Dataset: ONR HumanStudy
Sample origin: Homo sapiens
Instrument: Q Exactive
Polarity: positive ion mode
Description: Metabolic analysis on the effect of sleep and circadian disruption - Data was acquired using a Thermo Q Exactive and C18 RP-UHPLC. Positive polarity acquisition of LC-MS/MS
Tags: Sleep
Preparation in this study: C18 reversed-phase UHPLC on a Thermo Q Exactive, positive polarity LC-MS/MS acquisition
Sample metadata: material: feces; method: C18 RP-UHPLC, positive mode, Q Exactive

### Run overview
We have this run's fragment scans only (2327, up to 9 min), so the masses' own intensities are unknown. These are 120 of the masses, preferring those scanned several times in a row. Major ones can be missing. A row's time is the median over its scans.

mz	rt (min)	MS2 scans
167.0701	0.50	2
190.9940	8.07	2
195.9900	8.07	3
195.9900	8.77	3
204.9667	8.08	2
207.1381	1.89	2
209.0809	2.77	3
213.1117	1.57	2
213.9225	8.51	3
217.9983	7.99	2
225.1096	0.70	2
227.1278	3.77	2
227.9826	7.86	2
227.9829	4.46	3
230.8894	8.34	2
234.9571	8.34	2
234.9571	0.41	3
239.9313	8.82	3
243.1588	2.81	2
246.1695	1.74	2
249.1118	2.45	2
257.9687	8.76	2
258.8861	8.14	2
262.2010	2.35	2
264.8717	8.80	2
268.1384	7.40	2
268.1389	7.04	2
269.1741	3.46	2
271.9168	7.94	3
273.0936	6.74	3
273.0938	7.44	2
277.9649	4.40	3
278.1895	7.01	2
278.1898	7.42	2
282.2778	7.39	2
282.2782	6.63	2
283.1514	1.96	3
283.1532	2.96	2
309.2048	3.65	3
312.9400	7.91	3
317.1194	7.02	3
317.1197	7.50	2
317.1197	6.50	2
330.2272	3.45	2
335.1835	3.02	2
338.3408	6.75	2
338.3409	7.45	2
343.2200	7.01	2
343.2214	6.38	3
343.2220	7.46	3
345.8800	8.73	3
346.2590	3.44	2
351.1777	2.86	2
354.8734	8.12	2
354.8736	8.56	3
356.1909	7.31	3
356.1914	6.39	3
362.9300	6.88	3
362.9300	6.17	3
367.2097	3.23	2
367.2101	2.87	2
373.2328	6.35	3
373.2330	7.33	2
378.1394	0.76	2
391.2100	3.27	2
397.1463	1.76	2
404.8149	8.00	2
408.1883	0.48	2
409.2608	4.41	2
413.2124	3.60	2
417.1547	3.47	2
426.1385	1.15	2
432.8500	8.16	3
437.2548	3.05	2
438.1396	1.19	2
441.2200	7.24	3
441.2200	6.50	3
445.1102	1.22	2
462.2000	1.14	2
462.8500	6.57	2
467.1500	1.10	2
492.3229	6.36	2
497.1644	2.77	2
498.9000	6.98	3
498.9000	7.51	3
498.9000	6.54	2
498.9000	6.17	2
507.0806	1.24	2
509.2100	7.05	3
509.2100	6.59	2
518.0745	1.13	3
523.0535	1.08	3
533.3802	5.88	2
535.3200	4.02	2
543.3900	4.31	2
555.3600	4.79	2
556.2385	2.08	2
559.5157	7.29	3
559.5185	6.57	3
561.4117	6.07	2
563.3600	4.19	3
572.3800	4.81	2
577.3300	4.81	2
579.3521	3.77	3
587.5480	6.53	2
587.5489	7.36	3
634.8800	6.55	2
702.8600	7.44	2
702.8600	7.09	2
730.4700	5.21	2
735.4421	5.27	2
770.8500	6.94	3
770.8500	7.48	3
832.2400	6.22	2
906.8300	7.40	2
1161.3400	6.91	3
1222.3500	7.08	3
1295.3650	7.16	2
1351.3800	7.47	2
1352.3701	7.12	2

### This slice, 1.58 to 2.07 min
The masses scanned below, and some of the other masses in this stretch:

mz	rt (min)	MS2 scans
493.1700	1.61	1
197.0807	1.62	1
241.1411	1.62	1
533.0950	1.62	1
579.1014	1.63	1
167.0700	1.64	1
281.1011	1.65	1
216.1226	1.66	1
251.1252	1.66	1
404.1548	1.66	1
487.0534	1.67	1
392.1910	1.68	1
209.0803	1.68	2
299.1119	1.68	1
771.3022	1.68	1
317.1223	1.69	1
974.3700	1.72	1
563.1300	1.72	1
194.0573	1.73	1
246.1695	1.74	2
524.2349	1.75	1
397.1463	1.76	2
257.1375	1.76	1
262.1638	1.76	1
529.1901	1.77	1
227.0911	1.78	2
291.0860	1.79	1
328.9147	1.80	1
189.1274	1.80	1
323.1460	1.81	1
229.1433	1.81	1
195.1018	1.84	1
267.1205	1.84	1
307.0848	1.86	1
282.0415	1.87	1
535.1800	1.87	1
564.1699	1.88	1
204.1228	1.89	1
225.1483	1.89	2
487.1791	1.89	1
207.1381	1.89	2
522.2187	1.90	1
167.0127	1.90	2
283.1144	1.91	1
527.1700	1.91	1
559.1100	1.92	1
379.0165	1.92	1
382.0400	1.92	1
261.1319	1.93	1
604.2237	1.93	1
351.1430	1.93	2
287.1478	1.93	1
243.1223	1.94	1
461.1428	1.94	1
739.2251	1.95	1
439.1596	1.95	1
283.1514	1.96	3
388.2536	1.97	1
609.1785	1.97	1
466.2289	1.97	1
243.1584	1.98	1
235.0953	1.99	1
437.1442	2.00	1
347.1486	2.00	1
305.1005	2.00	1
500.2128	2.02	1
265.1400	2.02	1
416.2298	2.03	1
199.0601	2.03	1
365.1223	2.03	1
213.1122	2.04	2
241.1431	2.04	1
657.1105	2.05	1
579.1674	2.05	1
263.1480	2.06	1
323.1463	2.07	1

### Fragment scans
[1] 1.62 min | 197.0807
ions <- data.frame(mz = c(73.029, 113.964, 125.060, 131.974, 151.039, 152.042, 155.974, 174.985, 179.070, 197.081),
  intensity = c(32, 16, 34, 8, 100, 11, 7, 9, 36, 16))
Likely formula C10H12O4 ([M+H]+, ion C10H13O4+).
Candidates for C10H12O4 [M+H]+, with the chance of each:
- beta-Hydroxypropiovanillone, COc1cc(C(=O)CCO)ccc1O 0.12
- something else 0.88
Peak assignments:
- m/z 73.029 C3H5O2+ loss of C7H8O2
- m/z 125.060 C7H9O2+ loss of C3H4O2
- m/z 151.039 C8H7O3+ loss of C2H6O
- m/z 179.070 C10H11O3+ loss of H2O
- m/z 197.081 C10H13O4+ precursor

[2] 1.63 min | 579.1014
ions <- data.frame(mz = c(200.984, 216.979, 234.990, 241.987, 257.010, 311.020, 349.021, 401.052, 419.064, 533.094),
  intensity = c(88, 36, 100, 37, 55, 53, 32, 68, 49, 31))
Tentative formulas, best first: C22H27O16S+ 0.54. Assuming C22H27O16S+: assigned product ions: 533.094 C21H25O14S+, 234.990 C7H7O7S+, 216.979 C7H5O6S+, 200.984 C7H5O5S+. Losses from the precursor: CH2O2 to 533.094.

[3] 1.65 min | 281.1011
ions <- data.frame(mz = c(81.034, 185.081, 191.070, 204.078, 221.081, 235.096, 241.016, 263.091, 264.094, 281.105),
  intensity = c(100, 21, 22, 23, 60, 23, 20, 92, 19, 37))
Ion formula C14H17O6+; adduct and structure open.
Peak assignments:
- m/z 81.034 C5H5O+
- m/z 185.081 C9H13O4+ loss of C5H4O2
- m/z 191.070 C11H11O3+ loss of C3H6O3
- m/z 221.081 C12H13O4+ loss of C2H4O2
- m/z 235.096 C13H15O4+ loss of CH2O2
- m/z 263.091 C14H15O5+ loss of H2O
- m/z 281.105 C14H17O6+ precursor

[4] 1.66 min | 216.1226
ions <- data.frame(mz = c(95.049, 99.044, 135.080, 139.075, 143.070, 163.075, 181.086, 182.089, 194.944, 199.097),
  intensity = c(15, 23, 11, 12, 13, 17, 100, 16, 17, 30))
Likely formula C10H14O4 ([M+NH4]+, ion C10H18NO4+).
Candidates for C10H14O4 [M+NH4]+, with the chance of each:
- 1-(2-methyl-5-oxooxolan-2-yl)pentane-1,4-dione, CC(=O)CCC(=O)C1(C)CCC(=O)O1 0.15
- 5-methyl-5-[(5-oxooxolan-2-yl)methyl]oxolan-2-one, CC1(CC2CCC(=O)O2)CCC(=O)O1 0.03
- something else 0.82
Peak assignments:
- m/z 95.049 C6H7O+ loss of C4H11NO3
- m/z 99.044 C5H7O2+ loss of C5H11NO2
- m/z 135.080 C9H11O+
- m/z 139.075 C8H11O2+ loss of C2H7NO2
- m/z 143.070 C7H11O3+ loss of C3H7NO
- m/z 163.075 C10H11O2+ loss of 2 H2O + NH3
- m/z 181.086 C10H13O3+ loss of H2O + NH3
- m/z 199.097 C10H15O4+ loss of NH3

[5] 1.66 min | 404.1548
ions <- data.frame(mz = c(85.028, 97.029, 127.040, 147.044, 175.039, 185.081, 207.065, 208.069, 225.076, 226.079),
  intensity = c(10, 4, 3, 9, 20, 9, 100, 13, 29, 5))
Likely formula C17H22O10 ([M+NH4]+, ion C17H26NO10+). Class: Organooxygen compounds.
Candidates for C17H22O10 [M+NH4]+, with the chance of each:
- Sinapic acid O-glucoside, COc1cc(C=CC(=O)O)cc(OC)c1OC1OC(CO)C(O)C(O)C1O 0.44
- Sinapoylhexoside, COc1cc(C=CC(=O)OC2OC(CO)C(O)C(O)C2O)cc(OC)c1O 0.40
- something else 0.16
Peak assignments:
- m/z 85.028 C4H5O2+
- m/z 97.029 C5H5O2+
- m/z 147.044 C9H7O2+
- m/z 175.039 C10H7O3+
- m/z 185.081 C9H13O4+
- m/z 207.065 C11H11O4+ loss of C6H15NO6
- m/z 225.076 C11H13O5+ loss of C6H13NO5

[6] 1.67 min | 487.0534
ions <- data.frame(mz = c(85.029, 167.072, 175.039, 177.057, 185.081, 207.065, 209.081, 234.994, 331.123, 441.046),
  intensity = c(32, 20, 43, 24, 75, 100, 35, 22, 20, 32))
Tentative formulas, best first: C19H19O13S+ 0.62. Assuming C19H19O13S+: assigned product ions: 441.046 C18H17O11S+, 209.081 C11H13O4+, 207.065 C11H11O4+, 185.081 C9H13O4+, 177.057 C7H13O3S+, 175.039 C10H7O3+, 85.029 C4H5O2+. Losses from the precursor: CH2O2 to 441.046.

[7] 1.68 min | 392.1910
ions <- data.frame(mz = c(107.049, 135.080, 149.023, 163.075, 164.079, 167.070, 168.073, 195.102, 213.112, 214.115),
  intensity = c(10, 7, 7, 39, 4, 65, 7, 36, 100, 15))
Tentatively Dihydrosyringin, COc1cc(CCCO)cc(OC)c1OC1OC(CO)C(O)C(O)C1O or a related isomer (C17H26O9, [M+NH4]+). Class: Organooxygen compounds.
Peak assignments:
- m/z 107.049 C7H7O+
- m/z 135.080 C9H11O+
- m/z 149.023 C8H5O3+
- m/z 163.075 C10H11O2+
- m/z 167.070 C9H11O3+
- m/z 195.102 C11H15O3+ loss of C6H15NO6
- m/z 213.112 C11H17O4+ loss of C6H13NO5

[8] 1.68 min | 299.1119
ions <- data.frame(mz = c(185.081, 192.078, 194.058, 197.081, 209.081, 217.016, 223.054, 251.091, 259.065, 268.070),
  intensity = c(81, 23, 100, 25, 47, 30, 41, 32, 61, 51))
Ion formula C14H19O7+; adduct and structure open.
Peak assignments:
- m/z 185.081 C9H13O4+ loss of C5H6O3
- m/z 197.081 C10H13O4+ loss of C4H6O3
- m/z 209.081 C11H13O4+ loss of C3H6O3
- m/z 251.091 C13H15O5+ loss of CH4O2

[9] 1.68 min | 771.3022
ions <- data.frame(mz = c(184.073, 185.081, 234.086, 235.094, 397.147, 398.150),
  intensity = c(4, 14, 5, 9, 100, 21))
Elutes with scan 7, and the two masses fit one molecule, C17H26O9, as [M+NH4]+ there and [2M+Na]+ here. That would make the ion C34H52NaO18+.
Peak assignments:
- m/z 185.081 C9H13O4+
- m/z 235.094 C11H16NaO4+

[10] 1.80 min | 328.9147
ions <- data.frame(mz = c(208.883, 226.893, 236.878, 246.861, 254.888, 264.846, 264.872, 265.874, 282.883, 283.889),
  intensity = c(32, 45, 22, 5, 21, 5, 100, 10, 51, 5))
Likely inorganic or metal-containing ion.

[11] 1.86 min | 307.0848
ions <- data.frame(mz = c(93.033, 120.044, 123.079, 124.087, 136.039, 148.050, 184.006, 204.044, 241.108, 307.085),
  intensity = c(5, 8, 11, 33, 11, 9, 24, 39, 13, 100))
Likely Cc1cc(C)nc(NS(=O)(=O)c2ccc(NC=O)cc2)n1 (C13H14N4O3S, [M+H]+). Class: Benzene and substituted derivatives.
Candidates for C13H14N4O3S [M+H]+, with the chance of each:
- Cc1cc(C)nc(NS(=O)(=O)c2ccc(NC=O)cc2)n1 0.73
- something else 0.27
Peak assignments:
- m/z 93.033 C6H5O+
- m/z 120.044 C7H6NO+ from *c1ccc(NC=O)cc1
- m/z 124.087 C6H10N3+ from *Nc1nc(C)cc(C)n1
- m/z 136.039 C7H6NO2+ loss of C6H9N3OS
- m/z 148.050 C7H6N3O+ loss of C6H9NO2S
- m/z 184.006 C7H6NO3S+ from *S(=O)(=O)c1ccc(NC=O)cc1
- m/z 204.044 C6H10N3O3S+ loss of C7H5N
- m/z 241.108 C13H13N4O+ loss of H2O2S
- m/z 307.085 C13H15N4O3S+ precursor

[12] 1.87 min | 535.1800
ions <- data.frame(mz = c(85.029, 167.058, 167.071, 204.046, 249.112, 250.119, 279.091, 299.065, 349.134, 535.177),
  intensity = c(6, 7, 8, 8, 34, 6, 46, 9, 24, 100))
Best ion formula, uncertain: C24H32NaO12+. This ion alone may not settle the call.
Peak assignments:
- m/z 85.029 C4H5O2+
- m/z 167.071 C9H11O3+
- m/z 249.112 C14H17O4+
- m/z 349.134 C11H25O12+ loss of C13H7Na
- m/z 535.177 C24H32NaO12+ precursor

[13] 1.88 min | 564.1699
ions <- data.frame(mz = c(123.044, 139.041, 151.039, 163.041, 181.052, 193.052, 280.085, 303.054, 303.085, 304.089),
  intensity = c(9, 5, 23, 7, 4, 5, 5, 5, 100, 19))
Best ion formula, uncertain: C26H30NO13+.
Peak assignments:
- m/z 123.044 C7H7O2+
- m/z 151.039 C8H7O3+
- m/z 303.054 C8H15O12+
- m/z 303.085 C16H15O6+

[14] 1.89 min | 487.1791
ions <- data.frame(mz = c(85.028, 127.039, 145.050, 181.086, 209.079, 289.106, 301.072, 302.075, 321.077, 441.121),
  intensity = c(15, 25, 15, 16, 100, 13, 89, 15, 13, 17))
Ion formula C22H31O12+; adduct and structure open. A better scan would help confirm this.
Peak assignments:
- m/z 85.028 C4H5O2+
- m/z 127.039 C6H7O3+
- m/z 145.050 C6H9O4+
- m/z 181.086 C10H13O3+
- m/z 209.079 C11H13O4+
- m/z 289.106 C16H17O5+ loss of C6H14O7

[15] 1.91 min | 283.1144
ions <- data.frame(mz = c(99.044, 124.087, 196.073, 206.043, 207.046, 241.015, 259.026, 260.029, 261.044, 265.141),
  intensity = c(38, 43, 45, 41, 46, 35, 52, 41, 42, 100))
No annotation.

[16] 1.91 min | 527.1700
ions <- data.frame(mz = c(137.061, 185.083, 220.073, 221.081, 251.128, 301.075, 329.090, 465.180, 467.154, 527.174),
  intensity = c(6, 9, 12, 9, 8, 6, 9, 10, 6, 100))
Best ion formula, uncertain: C22H32NaO13+. A better scan would help confirm this.
Candidates for C22H32O13 [M+Na]+, with the chance of each:
- CCC(=O)c1cc(OC)c(OC2OC(COC3OCC(O)(CO)C3O)C(O)C(O)C2O)c(OC)c1 (in silico) 0.10
- COc1cc(C=CCO)cc(OC)c1OC1OC(COC2OCC(O)(CO)C2O)C(O)C(O)C1O 0.03
- something else 0.87
Peak assignments:
- m/z 137.061 C8H9O2+
- m/z 221.081 C12H13O4+
- m/z 251.128 C14H19O4+
- m/z 301.075 C9H17O11+
- m/z 527.174 C22H32NaO13+ precursor

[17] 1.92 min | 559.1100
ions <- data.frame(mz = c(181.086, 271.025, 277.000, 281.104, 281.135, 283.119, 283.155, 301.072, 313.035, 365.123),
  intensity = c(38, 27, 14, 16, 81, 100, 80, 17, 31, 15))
Tentative formulas, best first: C23H27O14S+ 0.59; C26H23O14+ 0.38. The first would be C23H26O14S as [M+H]+.

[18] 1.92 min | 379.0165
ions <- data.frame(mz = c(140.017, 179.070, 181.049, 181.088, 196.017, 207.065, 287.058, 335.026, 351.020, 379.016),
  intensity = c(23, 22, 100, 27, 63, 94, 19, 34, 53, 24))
Tentative formulas, best first: C14H11N4O5S2+ 0.14. Losses from the precursor: CO to 351.020, CO2 to 335.026.

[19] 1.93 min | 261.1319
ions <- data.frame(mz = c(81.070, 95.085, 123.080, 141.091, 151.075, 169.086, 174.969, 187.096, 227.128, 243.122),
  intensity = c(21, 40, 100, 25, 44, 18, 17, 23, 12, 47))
Best ion formula, uncertain: C12H21O6+. This ion alone may not settle the call.
Peak assignments:
- m/z 81.070 C6H9+ loss of C6H12O6
- m/z 95.085 C7H11+ loss of C5H10O6
- m/z 141.091 C8H13O2+ loss of C4H8O4
- m/z 151.075 C9H11O2+
- m/z 169.086 C9H13O3+ loss of C3H8O3
- m/z 187.096 C9H15O4+ loss of C3H6O2
- m/z 243.122 C12H19O5+ loss of H2O

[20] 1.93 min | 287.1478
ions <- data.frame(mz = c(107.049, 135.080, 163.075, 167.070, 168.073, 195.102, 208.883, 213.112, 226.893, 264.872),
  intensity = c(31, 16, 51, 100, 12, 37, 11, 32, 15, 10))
Likely formula C14H22O6 ([M+H]+, ion C14H23O6+).
Candidates for C14H22O6 [M+H]+, with the chance of each:
- COc1cc(CCCO)cc(OC)c1OC(CO)CO 0.14
- something else 0.86
Peak assignments:
- m/z 107.049 C7H7O+ loss of C7H16O5
- m/z 135.080 C9H11O+ loss of C5H12O5
- m/z 167.070 C9H11O3+ loss of C5H12O3
- m/z 195.102 C11H15O3+ loss of C3H8O3
- m/z 213.112 C11H17O4+ loss of C3H6O2

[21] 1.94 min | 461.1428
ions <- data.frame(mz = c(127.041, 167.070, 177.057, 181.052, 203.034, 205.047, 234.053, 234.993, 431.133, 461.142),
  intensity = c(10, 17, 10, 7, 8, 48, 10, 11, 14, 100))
Likely formula C21H26O10 ([M+Na]+, ion C21H26NaO10+). A better scan would help confirm this.
Candidates for C21H26O10 [M+Na]+, with the chance of each:
- COc1cc(C(O)C(CO)Oc2c(OC)cc(C(=O)C(O)CO)cc2OC)ccc1O (in silico) 0.13
- something else 0.87
Peak assignments:
- m/z 167.070 C9H11O3+
- m/z 203.034 C11H7O4+
- m/z 205.047 C9H10NaO4+
- m/z 431.133 C20H24NaO9+ loss of CH2O
- m/z 461.142 C21H26NaO10+ precursor

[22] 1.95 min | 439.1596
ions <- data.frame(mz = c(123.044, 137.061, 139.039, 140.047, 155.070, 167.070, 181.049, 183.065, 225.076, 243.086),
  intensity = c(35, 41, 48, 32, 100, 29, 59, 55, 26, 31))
Elutes with scan 21, and the two masses fit one molecule, C21H26O10, as [M+Na]+ there and [M+H]+ here. That would make the ion C21H27O10+.
Peak assignments:
- m/z 123.044 C7H7O2+
- m/z 139.039 C7H7O3+
- m/z 155.070 C8H11O3+
- m/z 167.070 C9H11O3+
- m/z 181.049 C9H9O4+
- m/z 183.065 C9H11O4+
- m/z 225.076 C11H13O5+
- m/z 243.086 C11H15O6+ loss of C10H12O4

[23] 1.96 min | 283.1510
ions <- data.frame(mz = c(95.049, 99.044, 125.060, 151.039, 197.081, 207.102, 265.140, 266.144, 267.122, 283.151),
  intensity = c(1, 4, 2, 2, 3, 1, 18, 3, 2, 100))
Likely formula C13H24O5 ([M+Na]+, ion C13H24NaO5+).
Peak assignments:
- m/z 95.049 C6H7O+
- m/z 99.044 C5H7O2+ loss of C8H17NaO3
- m/z 125.060 C7H9O2+
- m/z 265.140 C13H22NaO4+ loss of H2O
- m/z 267.122 C12H20NaO5+ loss of CH4
- m/z 283.151 C13H24NaO5+ precursor

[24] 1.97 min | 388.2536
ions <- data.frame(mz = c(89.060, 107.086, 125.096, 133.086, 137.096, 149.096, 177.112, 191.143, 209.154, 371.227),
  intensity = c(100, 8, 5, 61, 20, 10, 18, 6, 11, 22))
Likely Octaethylene glycol, OCCOCCOCCOCCOCCOCCOCCOCCO (C16H34O9, [M+NH4]+). Class: Organooxygen compounds. A better scan would help confirm this.
Candidates for C16H34O9 [M+NH4]+, with the chance of each:
- Octaethylene glycol, OCCOCCOCCOCCOCCOCCOCCOCCO 0.85
- something else 0.15
Peak assignments:
- m/z 89.060 C4H9O2+ from *CCOCCO
- m/z 107.086 C8H11+
- m/z 133.086 C6H13O3+ from *CCOCCOCCO
- m/z 137.096 C9H13O+
- m/z 149.096 C10H13O+
- m/z 177.112 C8H17O4+ from *CCOCCOCCOCCO
- m/z 191.143 C13H19O+
- m/z 209.154 C13H21O2+
- m/z 371.227 C16H35O9+ loss of NH3

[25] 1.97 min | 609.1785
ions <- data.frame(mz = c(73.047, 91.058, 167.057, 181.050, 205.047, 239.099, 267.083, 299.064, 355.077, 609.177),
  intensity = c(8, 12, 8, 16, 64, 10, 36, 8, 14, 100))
Likely formula C26H34O15 ([M+Na]+, ion C26H34NaO15+). A better scan would help confirm this.
Peak assignments:
- m/z 181.050 C9H9O4+
- m/z 205.047 C9H10NaO4+
- m/z 299.064 C9H15O11+
- m/z 355.077 C17H16NaO7+
- m/z 609.177 C26H34NaO15+ precursor

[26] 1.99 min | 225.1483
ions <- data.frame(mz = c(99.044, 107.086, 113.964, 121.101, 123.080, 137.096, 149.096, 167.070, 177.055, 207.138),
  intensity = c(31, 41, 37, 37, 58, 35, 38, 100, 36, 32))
Likely formula C13H20O3 ([M+H]+, ion C13H21O3+).
Peak assignments:
- m/z 99.044 C5H7O2+ loss of C8H14O
- m/z 107.086 C8H11+ loss of C5H10O3
- m/z 121.101 C9H13+ loss of C4H8O3
- m/z 137.096 C9H13O+ loss of C4H8O2
- m/z 149.096 C10H13O+ loss of C3H8O2
- m/z 167.070 C9H11O3+ loss of C4H10
- m/z 207.138 C13H19O2+ loss of H2O

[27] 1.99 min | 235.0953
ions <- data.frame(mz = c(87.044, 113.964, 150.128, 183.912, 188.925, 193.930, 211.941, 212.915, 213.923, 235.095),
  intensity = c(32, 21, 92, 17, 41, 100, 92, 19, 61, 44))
Best ion formula, uncertain: C11H16NaO4+. This ion alone may not settle the call. Much of the strong signal is not assigned to this ion.

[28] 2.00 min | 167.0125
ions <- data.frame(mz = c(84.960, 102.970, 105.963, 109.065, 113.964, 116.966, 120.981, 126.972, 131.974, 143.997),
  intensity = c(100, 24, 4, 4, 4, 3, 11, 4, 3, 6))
Likely inorganic or metal-containing ion.

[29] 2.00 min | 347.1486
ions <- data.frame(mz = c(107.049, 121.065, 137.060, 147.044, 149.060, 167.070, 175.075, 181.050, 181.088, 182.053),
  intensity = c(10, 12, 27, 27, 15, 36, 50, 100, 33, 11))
Likely formula C19H22O6 ([M+H]+, ion C19H23O6+).
Peak assignments:
- m/z 107.049 C7H7O+
- m/z 121.065 C8H9O+
- m/z 137.060 C8H9O2+
- m/z 147.044 C9H7O2+
- m/z 149.060 C9H9O2+ loss of C10H14O4
- m/z 167.070 C9H11O3+ loss of C10H12O3
- m/z 175.075 C11H11O2+ loss of C8H12O4
- m/z 181.050 C9H9O4+ loss of C10H14O2

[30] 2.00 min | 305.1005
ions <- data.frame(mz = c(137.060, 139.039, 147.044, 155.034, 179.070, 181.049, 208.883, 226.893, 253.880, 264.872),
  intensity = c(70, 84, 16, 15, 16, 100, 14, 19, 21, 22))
Likely formula C16H16O6 ([M+H]+, ion C16H17O6+).
Peak assignments:
- m/z 137.060 C8H9O2+ loss of C8H8O4
- m/z 139.039 C7H7O3+ loss of C9H10O3
- m/z 147.044 C9H7O2+ loss of C7H10O4
- m/z 155.034 C7H7O4+ loss of C9H10O2
- m/z 179.070 C10H11O3+ loss of C6H6O3
- m/z 181.049 C9H9O4+ loss of C7H8O2

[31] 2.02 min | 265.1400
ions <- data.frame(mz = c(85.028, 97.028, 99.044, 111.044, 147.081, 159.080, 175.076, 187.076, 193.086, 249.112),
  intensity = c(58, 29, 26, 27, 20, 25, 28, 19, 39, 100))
Small ions: 85.028 C4H5O2+.

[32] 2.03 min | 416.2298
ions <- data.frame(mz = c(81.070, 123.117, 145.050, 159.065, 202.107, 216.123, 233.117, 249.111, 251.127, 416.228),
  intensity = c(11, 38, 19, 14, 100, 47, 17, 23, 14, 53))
Likely formula C20H33NO8 ([M+H]+, ion C20H34NO8+). A better scan would help confirm this.
Peak assignments:
- m/z 81.070 C6H9+
- m/z 123.117 C9H15+
- m/z 145.050 C6H9O4+
- m/z 159.065 C7H11O4+
- m/z 202.107 C9H16NO4+
- m/z 216.123 C10H18NO4+
- m/z 251.127 C14H19O4+ loss of C6H15NO4
- m/z 416.228 C20H34NO8+ precursor

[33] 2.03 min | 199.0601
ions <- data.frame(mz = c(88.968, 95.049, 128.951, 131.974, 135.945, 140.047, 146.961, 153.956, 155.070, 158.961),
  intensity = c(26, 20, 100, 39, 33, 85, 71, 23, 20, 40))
Likely formula C9H10O5 ([M+H]+, ion C9H11O5+). Much of the strong signal is not assigned to this ion.

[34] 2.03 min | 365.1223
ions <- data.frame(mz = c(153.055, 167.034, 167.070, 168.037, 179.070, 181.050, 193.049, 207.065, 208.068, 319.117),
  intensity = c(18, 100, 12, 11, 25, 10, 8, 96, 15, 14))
Best ion formula, uncertain: C18H21O8+.
Peak assignments:
- m/z 153.055 C8H9O3+
- m/z 167.034 C8H7O4+ loss of C10H14O4
- m/z 167.070 C9H11O3+ loss of C9H10O5
- m/z 179.070 C10H11O3+ loss of C8H10O5
- m/z 181.050 C9H9O4+ loss of C9H12O4
- m/z 193.049 C10H9O4+ loss of C8H12O4
- m/z 207.065 C11H11O4+ loss of C7H10O4
- m/z 319.117 C17H19O6+ loss of CH2O2

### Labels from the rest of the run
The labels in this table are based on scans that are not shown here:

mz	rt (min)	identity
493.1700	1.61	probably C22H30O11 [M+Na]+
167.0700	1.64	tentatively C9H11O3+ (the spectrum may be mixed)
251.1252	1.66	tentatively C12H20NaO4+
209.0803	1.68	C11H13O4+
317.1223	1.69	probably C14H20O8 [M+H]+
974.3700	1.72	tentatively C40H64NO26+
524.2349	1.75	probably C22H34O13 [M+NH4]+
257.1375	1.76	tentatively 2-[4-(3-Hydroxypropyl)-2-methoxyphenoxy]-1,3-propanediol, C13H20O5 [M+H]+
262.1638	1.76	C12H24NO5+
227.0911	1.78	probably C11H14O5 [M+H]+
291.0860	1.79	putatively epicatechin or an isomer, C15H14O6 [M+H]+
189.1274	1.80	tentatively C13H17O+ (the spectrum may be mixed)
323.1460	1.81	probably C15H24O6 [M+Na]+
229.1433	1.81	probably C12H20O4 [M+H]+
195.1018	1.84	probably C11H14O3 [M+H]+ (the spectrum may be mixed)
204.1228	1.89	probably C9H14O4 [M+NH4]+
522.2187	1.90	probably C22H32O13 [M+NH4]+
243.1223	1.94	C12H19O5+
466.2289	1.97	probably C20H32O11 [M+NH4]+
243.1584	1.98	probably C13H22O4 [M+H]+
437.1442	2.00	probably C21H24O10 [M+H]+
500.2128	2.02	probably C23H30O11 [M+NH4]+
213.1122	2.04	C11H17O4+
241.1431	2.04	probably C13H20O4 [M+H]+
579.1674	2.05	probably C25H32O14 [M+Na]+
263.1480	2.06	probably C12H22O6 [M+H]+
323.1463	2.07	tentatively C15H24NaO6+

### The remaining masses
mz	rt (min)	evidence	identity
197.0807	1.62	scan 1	probably C10H12O4 [M+H]+
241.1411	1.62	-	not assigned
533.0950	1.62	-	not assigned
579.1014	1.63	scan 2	not assigned
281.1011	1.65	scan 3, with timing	probably [M+H-2H2O]+ of the molecule that gives 317.1223 (C14H20O8)
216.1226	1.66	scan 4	probably C10H14O4 [M+NH4]+
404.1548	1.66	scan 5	probably C17H22O10 [M+NH4]+
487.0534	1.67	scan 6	not assigned
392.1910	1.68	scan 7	tentatively Dihydrosyringin or an isomer, C17H26O9 [M+NH4]+
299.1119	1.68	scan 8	C14H19O7+
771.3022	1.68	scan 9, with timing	probably [2M+Na]+ of the molecule that gives 392.1910 (tentatively Dihydrosyringin or an isomer)
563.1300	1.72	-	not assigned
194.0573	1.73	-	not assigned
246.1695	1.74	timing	probably [M+NH4]+ of the molecule that gives 229.1433 (C12H20O4)
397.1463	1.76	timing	probably [M+Na]+ of the molecule that gives 392.1910 (tentatively Dihydrosyringin or an isomer)
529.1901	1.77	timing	probably [M+Na]+ of the molecule that gives 524.2349 (C22H34O13)
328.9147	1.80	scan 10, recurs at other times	probably an inorganic or metal-containing ion (perhaps background, or a peak's tail)
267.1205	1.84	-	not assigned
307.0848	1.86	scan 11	likely Cc1cc(C)nc(NS(=O)(=O)c2ccc(NC=O)cc2)n1, C13H14N4O3S [M+H]+
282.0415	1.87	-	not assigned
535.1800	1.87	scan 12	tentatively C24H32NaO12+
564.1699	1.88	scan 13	tentatively C26H30NO13+
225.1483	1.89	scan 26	probably C13H20O3 [M+H]+
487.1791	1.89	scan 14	probably C22H31O12+
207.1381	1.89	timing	probably [M+H-H2O]+ of the molecule that gives 225.1483 (C13H20O3)
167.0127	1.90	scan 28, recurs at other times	probably an inorganic or metal-containing ion (perhaps background, or a peak's tail)
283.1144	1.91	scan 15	not assigned
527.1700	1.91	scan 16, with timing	probably [M+Na]+ of the molecule that gives 522.2187 (C22H32O13)
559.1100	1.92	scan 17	not assigned
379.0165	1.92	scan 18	not assigned
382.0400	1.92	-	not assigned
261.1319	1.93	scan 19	tentatively C12H21O6+
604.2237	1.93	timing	probably [M+NH4]+ of the molecule that gives 609.1785 (C26H34O15)
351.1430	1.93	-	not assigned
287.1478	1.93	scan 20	probably C14H22O6 [M+H]+
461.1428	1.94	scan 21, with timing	probably [M+Na]+ of the molecule that gives 439.1596 (C21H26O10)
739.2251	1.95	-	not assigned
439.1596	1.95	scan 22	probably C21H26O10 [M+H]+
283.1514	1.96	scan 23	probably C13H24O5 [M+Na]+
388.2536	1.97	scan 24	likely Octaethylene glycol, C16H34O9 [M+NH4]+, usually a lab contaminant
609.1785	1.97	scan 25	probably C26H34O15 [M+Na]+
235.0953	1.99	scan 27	tentatively C11H16NaO4+ (the spectrum may be mixed)
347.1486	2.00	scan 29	probably C19H22O6 [M+H]+
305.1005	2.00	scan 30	probably C16H16O6 [M+H]+
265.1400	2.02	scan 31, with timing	probably [M+Na]+ of the molecule that gives 243.1584 (C13H22O4)
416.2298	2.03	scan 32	probably C20H33NO8 [M+H]+
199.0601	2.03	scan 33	probably C9H10O5 [M+H]+ (the spectrum may be mixed)
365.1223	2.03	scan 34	tentatively C18H21O8+
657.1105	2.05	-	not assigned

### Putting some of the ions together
- At 1.68 min, 3 masses probably come from one molecule, tentatively Dihydrosyringin or an isomer (C17H26O9): 392.1910 [M+NH4]+, 397.1463 [M+Na]+ and 771.3022 [2M+Na]+.
- At 1.69 min, 2 masses probably come from one molecule, C14H20O8: 317.1223 [M+H]+ and 281.1011 [M+H-2H2O]+.
- At 1.75 min, 2 masses probably come from one molecule, C22H34O13: 524.2349 [M+NH4]+ and 529.1901 [M+Na]+.
- At 1.81 min, 2 masses probably come from one molecule, C12H20O4: 229.1433 [M+H]+ and 246.1695 [M+NH4]+.
- At 1.89 min, 2 masses probably come from one molecule, C13H20O3: 225.1483 [M+H]+ and 207.1381 [M+H-H2O]+.
- At 1.90 min, 2 masses probably come from one molecule, C22H32O13: 522.2187 [M+NH4]+ and 527.1700 [M+Na]+.
- At 1.95 min, 2 masses probably come from one molecule, C21H26O10: 439.1596 [M+H]+ and 461.1428 [M+Na]+.
- At 1.97 min, 2 masses probably come from one molecule, C26H34O15: 609.1785 [M+Na]+ and 604.2237 [M+NH4]+.
- At 1.98 min, 2 masses probably come from one molecule, C13H22O4: 243.1584 [M+H]+ and 265.1400 [M+Na]+.